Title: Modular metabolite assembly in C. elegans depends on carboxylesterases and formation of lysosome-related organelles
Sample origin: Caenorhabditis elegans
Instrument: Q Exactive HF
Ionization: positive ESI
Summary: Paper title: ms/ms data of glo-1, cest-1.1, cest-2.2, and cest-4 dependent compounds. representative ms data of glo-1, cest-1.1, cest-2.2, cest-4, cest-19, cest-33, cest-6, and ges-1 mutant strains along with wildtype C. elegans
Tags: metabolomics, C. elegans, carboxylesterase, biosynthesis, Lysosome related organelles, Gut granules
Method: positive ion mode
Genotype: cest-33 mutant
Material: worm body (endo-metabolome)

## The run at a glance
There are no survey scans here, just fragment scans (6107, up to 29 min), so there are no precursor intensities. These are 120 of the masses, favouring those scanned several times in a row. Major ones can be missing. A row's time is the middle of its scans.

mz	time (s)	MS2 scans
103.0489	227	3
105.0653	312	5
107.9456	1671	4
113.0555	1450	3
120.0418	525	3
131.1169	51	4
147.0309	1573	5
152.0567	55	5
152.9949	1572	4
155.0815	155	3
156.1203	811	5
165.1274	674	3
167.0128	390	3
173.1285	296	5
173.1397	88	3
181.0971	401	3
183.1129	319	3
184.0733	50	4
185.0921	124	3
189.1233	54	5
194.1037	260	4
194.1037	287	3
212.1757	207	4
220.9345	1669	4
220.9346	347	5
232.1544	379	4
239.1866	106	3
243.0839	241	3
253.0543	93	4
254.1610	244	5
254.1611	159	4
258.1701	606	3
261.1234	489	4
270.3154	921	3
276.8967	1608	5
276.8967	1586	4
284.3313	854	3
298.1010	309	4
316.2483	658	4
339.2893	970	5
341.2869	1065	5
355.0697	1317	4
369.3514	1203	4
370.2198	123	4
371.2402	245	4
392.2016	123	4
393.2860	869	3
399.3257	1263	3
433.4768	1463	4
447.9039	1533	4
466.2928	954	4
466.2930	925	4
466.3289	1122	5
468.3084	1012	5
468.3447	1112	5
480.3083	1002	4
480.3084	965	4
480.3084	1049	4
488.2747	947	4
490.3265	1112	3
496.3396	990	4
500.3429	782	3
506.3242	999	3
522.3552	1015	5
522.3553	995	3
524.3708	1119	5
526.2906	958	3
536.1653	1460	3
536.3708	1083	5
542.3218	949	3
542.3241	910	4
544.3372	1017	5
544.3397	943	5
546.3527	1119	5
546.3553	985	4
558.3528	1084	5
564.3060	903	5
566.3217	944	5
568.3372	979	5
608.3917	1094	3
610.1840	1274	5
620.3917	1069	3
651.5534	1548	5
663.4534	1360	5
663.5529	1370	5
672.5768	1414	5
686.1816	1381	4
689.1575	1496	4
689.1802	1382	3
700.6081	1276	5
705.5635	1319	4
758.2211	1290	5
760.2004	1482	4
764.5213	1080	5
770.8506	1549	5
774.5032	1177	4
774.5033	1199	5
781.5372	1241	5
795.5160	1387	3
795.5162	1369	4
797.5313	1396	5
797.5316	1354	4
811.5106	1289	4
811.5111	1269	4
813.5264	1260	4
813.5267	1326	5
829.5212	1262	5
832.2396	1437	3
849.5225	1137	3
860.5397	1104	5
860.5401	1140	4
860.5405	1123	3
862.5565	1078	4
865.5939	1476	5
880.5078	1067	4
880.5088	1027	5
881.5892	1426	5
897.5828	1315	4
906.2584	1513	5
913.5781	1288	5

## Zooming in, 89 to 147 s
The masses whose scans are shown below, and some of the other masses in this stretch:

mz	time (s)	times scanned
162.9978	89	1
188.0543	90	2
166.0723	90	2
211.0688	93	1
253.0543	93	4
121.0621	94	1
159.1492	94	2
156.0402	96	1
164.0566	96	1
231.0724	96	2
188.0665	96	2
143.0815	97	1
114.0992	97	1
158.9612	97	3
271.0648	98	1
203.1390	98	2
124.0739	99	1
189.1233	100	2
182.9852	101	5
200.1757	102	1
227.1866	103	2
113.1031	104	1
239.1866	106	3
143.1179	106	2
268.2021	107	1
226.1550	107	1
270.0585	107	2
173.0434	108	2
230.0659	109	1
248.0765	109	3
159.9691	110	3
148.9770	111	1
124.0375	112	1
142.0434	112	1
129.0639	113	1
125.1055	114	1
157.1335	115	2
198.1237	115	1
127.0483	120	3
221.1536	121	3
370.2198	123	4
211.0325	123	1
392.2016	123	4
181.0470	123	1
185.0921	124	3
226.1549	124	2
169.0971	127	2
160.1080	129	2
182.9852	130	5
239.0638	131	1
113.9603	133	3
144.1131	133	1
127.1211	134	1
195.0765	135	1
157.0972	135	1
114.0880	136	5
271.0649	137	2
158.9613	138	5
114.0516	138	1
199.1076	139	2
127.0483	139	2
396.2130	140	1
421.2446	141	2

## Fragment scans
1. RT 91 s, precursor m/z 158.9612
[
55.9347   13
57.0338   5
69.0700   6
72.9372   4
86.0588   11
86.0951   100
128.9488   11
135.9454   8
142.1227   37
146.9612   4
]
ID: Likely inorganic or metal-containing ion. A better scan would help confirm this. Estimated probability 0.78.

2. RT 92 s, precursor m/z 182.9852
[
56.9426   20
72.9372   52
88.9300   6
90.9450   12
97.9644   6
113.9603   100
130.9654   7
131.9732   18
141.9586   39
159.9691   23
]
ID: Likely inorganic or metal-containing ion. Estimated probability 0.80.

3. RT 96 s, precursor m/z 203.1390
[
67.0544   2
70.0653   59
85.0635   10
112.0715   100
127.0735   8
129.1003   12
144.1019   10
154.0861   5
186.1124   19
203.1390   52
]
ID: Ion formula probably C9H19N2O3+. This ion alone may not settle the call.

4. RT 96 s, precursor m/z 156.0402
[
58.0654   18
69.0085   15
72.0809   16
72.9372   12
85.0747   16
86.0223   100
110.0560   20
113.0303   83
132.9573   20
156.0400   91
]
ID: Ion formula probably C5H6N3O3+.

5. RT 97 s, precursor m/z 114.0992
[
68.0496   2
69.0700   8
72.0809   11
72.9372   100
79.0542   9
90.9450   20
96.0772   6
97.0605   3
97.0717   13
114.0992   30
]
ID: Losses from the precursor: NH3 to 97.0717.

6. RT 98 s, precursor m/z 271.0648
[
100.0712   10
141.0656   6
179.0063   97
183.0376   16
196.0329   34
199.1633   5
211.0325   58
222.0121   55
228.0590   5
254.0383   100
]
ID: Ion formula probably C7H12N4NaO6+. This ion alone may not settle the call.

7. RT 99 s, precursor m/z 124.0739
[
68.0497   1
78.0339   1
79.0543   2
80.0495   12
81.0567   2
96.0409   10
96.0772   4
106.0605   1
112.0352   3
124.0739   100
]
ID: Small ions: 80.0495 C5H6N+, 79.0543 C6H7+, 78.0339 C5H4N+.

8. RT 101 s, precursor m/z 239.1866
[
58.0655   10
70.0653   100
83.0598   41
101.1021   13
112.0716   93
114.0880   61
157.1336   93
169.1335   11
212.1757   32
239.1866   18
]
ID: Ion formula probably C12H23N4O+. Estimated probability 0.51.
Peaks: 58.0655: C3H8N+; 70.0653: C4H8N+; 83.0598: C4H7N2+; 157.1336: C8H17N2O+ loss of C4H6N2; 169.1335: C9H17N2O+ loss of C3H6N2; 212.1757: C11H22N3O+ loss of HCN; 239.1866: C12H23N4O+ precursor

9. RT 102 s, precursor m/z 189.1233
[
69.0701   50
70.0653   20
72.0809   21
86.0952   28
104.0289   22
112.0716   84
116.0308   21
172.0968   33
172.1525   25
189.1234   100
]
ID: Composition C8H17N2O3+; not identified further.

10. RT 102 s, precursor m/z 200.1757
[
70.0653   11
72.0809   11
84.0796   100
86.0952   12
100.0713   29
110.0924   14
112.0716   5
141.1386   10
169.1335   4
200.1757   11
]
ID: Composition C10H22N3O+; not identified further. Estimated probability 0.91.
Peaks: 70.0653: C4H8N+; 72.0809: C4H10N+; 84.0796: C5H10N+; 86.0952: C5H12N+; 141.1386: C8H17N2+ loss of C2H5NO; 169.1335: C9H17N2O+ loss of CH5N; 200.1757: C10H22N3O+ precursor

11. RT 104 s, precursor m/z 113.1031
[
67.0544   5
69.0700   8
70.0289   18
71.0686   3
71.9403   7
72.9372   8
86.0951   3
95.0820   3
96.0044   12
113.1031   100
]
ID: Unknown.

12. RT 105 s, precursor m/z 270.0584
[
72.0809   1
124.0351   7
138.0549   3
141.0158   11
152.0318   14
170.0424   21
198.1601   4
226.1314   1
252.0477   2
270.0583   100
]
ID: [M+Na]+ of C9H13NO7; best candidate, uncertain: N(2)-Succinylglutamate, O=C(O)CCC(=O)NC(CCC(=O)O)C(=O)O. Estimated probability 0.67. Class: Carboxylic acids and derivatives.
Candidates for C9H13NO7 [M+Na]+, with the chance of each: N(2)-Succinylglutamate, O=C(O)CCC(=O)NC(CCC(=O)O)C(=O)O 0.67; not listed 0.33
Peaks: 72.0809: C4H10N+; 138.0549: C7H8NO2+; 141.0158: C4H6NaO4+; 152.0318: C5H7NNaO3+; 170.0424: C5H9NNaO4+; 270.0583: C9H13NNaO7+ precursor

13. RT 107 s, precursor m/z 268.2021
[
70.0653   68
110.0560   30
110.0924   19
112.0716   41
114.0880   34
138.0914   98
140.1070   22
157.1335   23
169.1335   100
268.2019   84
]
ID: Ion C14H26N3O2+, likely [M+H]+ of C14H25N3O2; structure open. Estimated probability 0.89.
Peaks: 70.0653: C4H8N+; 138.0914: C8H12NO+; 140.1070: C8H14NO+; 157.1335: C8H17N2O+; 169.1335: C9H17N2O+ loss of C5H9NO; 268.2019: C14H26N3O2+ precursor

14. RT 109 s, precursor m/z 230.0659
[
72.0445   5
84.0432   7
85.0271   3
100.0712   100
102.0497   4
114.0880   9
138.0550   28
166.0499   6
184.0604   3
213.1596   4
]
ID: Composition C9H12NO6+; not identified further. This ion alone may not settle the call. Some main peaks are unassigned, so the spectrum may be mixed.

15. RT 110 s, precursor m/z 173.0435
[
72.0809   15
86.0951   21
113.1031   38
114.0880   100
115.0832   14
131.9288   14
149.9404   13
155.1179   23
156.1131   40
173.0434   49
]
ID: Not annotated.

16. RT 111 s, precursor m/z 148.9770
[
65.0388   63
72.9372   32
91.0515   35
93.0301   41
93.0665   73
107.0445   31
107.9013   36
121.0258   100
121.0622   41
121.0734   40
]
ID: Unknown.

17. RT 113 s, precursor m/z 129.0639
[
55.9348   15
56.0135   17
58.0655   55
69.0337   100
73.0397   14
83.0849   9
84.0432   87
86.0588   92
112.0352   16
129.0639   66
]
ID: Losses from the precursor: HNCO to 86.0588, CH3NO to 84.0432. Small ions: 73.0397 C2H5N2O+.

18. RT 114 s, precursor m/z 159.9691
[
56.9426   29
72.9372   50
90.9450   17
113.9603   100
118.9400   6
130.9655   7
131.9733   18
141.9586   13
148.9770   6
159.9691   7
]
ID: Likely inorganic or metal-containing ion. Estimated probability 0.80.

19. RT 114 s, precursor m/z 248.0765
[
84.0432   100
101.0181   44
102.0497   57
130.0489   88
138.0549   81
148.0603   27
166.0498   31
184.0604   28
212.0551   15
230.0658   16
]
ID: Comes out with scan 12, and the two masses fit one molecule, C9H13NO7, as [M+Na]+ there and [M+H]+ here. [M+H]+ of C9H13NO7; best candidate, uncertain: N(2)-Succinylglutamate, O=C(O)CCC(=O)NC(CCC(=O)O)C(=O)O. Estimated probability 0.64. Class: Carboxylic acids and derivatives.
Candidates for C9H13NO7 [M+H]+, with the chance of each: N(2)-Succinylglutamate, O=C(O)CCC(=O)NC(CCC(=O)O)C(=O)O 0.64; not listed 0.36
Peaks: 84.0432: C4H6NO+; 130.0489: C5H8NO3+; 138.0549: C7H8NO2+; 148.0603: C5H10NO4+; 166.0498: C8H8NO3+; 184.0604: C8H10NO4+ loss of CH2O2 + H2O; 212.0551: C9H10NO5+ loss of 2 H2O; 230.0658: C9H12NO6+ loss of H2O

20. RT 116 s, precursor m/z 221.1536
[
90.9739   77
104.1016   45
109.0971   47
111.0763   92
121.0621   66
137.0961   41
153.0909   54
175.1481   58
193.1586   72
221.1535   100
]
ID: Losses from the precursor: CO to 193.1586, CH2O2 to 175.1481, C5H8 to 153.0909.

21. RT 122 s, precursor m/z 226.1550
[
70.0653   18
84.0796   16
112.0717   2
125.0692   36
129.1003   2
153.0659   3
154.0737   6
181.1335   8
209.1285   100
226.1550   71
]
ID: Composition C11H20N3O2+; not identified further. A better scan would help confirm this.

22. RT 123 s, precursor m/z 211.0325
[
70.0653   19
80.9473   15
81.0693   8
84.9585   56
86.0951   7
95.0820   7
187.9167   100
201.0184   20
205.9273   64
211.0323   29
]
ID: No annotation.

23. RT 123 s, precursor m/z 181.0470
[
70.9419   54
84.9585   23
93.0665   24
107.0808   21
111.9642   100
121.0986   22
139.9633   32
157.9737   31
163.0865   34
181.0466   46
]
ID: Unassigned.

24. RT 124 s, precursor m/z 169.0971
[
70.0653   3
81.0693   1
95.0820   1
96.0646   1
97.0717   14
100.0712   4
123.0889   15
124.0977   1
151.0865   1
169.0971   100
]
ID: Ion formula probably C8H13N2O2+.

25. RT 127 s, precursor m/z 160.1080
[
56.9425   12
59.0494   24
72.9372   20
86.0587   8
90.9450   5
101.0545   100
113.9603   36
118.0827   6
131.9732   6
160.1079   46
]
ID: Composition C6H14N3O2+; not identified further. A better scan would help confirm this. Some main peaks are unassigned, so the spectrum may be mixed.

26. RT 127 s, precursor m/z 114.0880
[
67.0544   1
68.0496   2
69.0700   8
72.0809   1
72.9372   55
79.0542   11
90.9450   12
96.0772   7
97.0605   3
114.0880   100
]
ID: Losses from the precursor: H2O to 96.0772.

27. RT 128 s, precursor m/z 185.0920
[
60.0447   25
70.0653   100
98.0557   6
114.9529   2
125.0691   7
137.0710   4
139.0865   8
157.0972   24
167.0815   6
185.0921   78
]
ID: Composition C8H13N2O3+; not identified further. Estimated probability 1.00. Class: Carboxylic acids and derivatives.
Candidates for C8H12N2O3 [M+H]+, with the chance of each: O=C1NC(CO)C(=O)N2CCCC12 0.47; not listed 0.53
Peaks: 60.0447: C2H6NO+; 70.0653: C4H8N+; 139.0865: C7H11N2O+ loss of CH2O2; 157.0972: C7H13N2O2+ loss of CO; 167.0815: C8H11N2O2+ loss of H2O; 185.0921: C8H13N2O3+ precursor

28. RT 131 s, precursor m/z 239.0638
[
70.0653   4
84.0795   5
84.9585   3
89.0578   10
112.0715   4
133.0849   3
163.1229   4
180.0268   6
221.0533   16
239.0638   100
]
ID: Losses from the precursor: H2O to 221.0533.

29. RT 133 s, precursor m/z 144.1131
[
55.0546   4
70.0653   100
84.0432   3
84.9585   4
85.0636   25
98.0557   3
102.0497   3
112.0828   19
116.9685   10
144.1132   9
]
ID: Ion formula probably C6H14N3O+. The call may need more than this one scan. Estimated probability 0.84.
Candidates for C6H13N3O [M+H]+, with the chance of each: 2-methoxypyrrolidine-1-carboximidamide, COC1CCCN1C(=N)N 0.33; not listed 0.67
Peaks: 55.0546: C4H7+ loss of C2H7N3O; 70.0653: C4H8N+ loss of C2H6N2O; 85.0636: C5H9O+ loss of CH5N3; 144.1132: C6H14N3O+ precursor

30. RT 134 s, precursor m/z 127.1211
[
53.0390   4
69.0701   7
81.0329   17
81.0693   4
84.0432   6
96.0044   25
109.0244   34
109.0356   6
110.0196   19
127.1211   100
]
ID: Small ions: 81.0693 C6H9+.

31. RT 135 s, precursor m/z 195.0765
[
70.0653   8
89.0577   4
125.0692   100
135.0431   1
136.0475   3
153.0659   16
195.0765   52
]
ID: Composition C9H11N2O3+; not identified further. This ion alone may not settle the call. Some main peaks are unassigned, so the spectrum may be mixed.

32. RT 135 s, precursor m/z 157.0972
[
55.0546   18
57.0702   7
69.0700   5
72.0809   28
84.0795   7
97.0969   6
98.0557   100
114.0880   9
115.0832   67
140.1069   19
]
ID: Ion formula probably C7H13N2O2+. May be an in-source fragment. Some main peaks are unassigned, so the spectrum may be mixed.

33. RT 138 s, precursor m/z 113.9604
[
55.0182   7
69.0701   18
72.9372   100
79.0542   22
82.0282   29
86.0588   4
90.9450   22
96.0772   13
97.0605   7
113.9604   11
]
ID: Unknown.

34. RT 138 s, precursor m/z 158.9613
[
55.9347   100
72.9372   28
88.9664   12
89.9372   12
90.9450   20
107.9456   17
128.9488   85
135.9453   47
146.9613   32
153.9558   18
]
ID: Likely salt cluster ion. Estimated probability 0.80.

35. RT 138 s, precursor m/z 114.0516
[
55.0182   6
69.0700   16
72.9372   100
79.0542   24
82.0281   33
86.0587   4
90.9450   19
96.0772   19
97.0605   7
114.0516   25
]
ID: Unassigned.

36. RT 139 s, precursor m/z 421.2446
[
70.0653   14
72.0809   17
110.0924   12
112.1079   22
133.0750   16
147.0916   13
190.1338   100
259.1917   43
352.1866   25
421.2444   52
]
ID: Losses from the precursor: C6H10O5 to 259.1917. Small ions: 133.0750 C8H9N2+, 72.0809 C4H10N+.

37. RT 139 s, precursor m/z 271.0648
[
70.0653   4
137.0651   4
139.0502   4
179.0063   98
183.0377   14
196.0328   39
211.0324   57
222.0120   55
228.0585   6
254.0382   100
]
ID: Losses from the precursor: NH3 to 254.0382, C2H5NO2 to 196.0328.

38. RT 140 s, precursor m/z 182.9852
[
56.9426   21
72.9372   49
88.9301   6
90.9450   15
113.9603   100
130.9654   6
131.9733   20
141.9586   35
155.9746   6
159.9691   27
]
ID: Likely inorganic or metal-containing ion. Estimated probability 0.80.

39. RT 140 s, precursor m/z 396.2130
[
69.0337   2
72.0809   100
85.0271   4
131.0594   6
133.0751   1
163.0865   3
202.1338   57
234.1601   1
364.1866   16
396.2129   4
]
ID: Ion formula probably C19H30N3O6+. Estimated probability 0.65.
Peaks: 72.0809: C4H10N+; 131.0594: C8H7N2+; 202.1338: C12H16N3+; 396.2129: C19H30N3O6+ precursor

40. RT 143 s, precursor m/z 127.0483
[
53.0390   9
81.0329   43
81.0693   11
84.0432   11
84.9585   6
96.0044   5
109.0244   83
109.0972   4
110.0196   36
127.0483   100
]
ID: Losses from the precursor: HNCO to 84.0432. Small ions: 81.0329 C5H5O+.

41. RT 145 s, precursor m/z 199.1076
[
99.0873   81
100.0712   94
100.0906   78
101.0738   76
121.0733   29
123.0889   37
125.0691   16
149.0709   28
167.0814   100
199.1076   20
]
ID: Ion formula probably C9H15N2O3+. The call may need more than this one scan.

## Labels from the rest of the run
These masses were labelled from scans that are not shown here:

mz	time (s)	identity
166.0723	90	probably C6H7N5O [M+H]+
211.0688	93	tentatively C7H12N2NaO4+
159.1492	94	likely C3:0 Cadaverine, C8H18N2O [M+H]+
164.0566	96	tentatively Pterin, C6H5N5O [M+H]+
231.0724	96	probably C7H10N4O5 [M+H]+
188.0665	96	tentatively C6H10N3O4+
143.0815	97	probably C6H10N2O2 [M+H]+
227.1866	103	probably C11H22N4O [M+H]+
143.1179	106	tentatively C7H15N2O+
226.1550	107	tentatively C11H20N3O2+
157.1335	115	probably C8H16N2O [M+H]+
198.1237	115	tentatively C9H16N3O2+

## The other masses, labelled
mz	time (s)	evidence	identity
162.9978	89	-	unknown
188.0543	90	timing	probably [M+Na]+ of the molecule that gives 166.0723 (C6H7N5O)
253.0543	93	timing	probably [M+Na]+ of the molecule that gives 231.0724 (C7H10N4O5)
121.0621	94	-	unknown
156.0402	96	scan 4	tentatively C5H6N3O3+
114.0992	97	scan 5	unknown
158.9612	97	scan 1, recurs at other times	probably an inorganic or metal-containing ion (perhaps background, or a peak's tail)
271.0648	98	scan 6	tentatively C7H12N4NaO6+
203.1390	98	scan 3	tentatively C9H19N2O3+
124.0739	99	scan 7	unknown
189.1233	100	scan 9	probably C8H17N2O3+
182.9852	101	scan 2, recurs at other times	probably an inorganic or metal-containing ion (perhaps background, or a peak's tail)
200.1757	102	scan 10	C10H22N3O+
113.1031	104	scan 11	unknown
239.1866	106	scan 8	tentatively C12H23N4O+
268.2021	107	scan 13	probably C14H25N3O2 [M+H]+
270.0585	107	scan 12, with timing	probably [M+Na]+ of the molecule that gives 248.0765 (tentatively N(2)-Succinylglutamate)
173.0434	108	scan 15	unknown
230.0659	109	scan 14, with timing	probably [M+H-H2O]+ of the molecule that gives 248.0765 (tentatively N(2)-Succinylglutamate)
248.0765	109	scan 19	tentatively N(2)-Succinylglutamate, C9H13NO7 [M+H]+
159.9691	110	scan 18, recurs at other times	probably an inorganic or metal-containing ion (perhaps background, or a peak's tail)
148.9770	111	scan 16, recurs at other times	unknown (perhaps background, or a peak's tail)
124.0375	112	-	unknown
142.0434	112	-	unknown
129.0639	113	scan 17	unknown
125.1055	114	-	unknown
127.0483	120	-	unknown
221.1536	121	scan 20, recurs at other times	unknown (perhaps background, or a peak's tail)
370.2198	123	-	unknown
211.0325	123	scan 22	unknown
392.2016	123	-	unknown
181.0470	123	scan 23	unknown
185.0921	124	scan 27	C8H13N2O3+
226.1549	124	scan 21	probably C11H20N3O2+
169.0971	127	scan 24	tentatively C8H13N2O2+
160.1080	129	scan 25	probably C6H14N3O2+ (the spectrum may be mixed)
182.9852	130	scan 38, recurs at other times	probably an inorganic or metal-containing ion (perhaps background, or a peak's tail)
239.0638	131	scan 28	unknown
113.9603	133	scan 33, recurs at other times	unknown (perhaps background, or a peak's tail)
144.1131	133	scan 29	tentatively C6H14N3O+
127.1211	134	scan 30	unknown
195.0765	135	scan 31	probably C9H11N2O3+ (the spectrum may be mixed)
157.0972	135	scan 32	tentatively C7H13N2O2+ (the spectrum may be mixed)
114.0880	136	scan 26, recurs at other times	unknown (perhaps background, or a peak's tail)
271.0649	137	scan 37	unknown
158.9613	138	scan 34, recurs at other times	probably a salt cluster ion (perhaps background, or a peak's tail)
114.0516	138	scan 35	unknown
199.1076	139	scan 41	tentatively C9H15N2O3+
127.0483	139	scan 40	unknown
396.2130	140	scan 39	tentatively C19H30N3O6+
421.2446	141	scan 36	unknown

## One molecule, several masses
- At 90 s, 2 masses probably come from one molecule, C6H7N5O: 166.0723 [M+H]+ and 188.0543 [M+Na]+.
- At 96 s, 2 masses probably come from one molecule, C7H10N4O5: 231.0724 [M+H]+ and 253.0543 [M+Na]+.
- At 109 s, 3 masses probably come from one molecule, tentatively N(2)-Succinylglutamate (C9H13NO7): 248.0765 [M+H]+, 270.0585 [M+Na]+ and 230.0659 [M+H-H2O]+.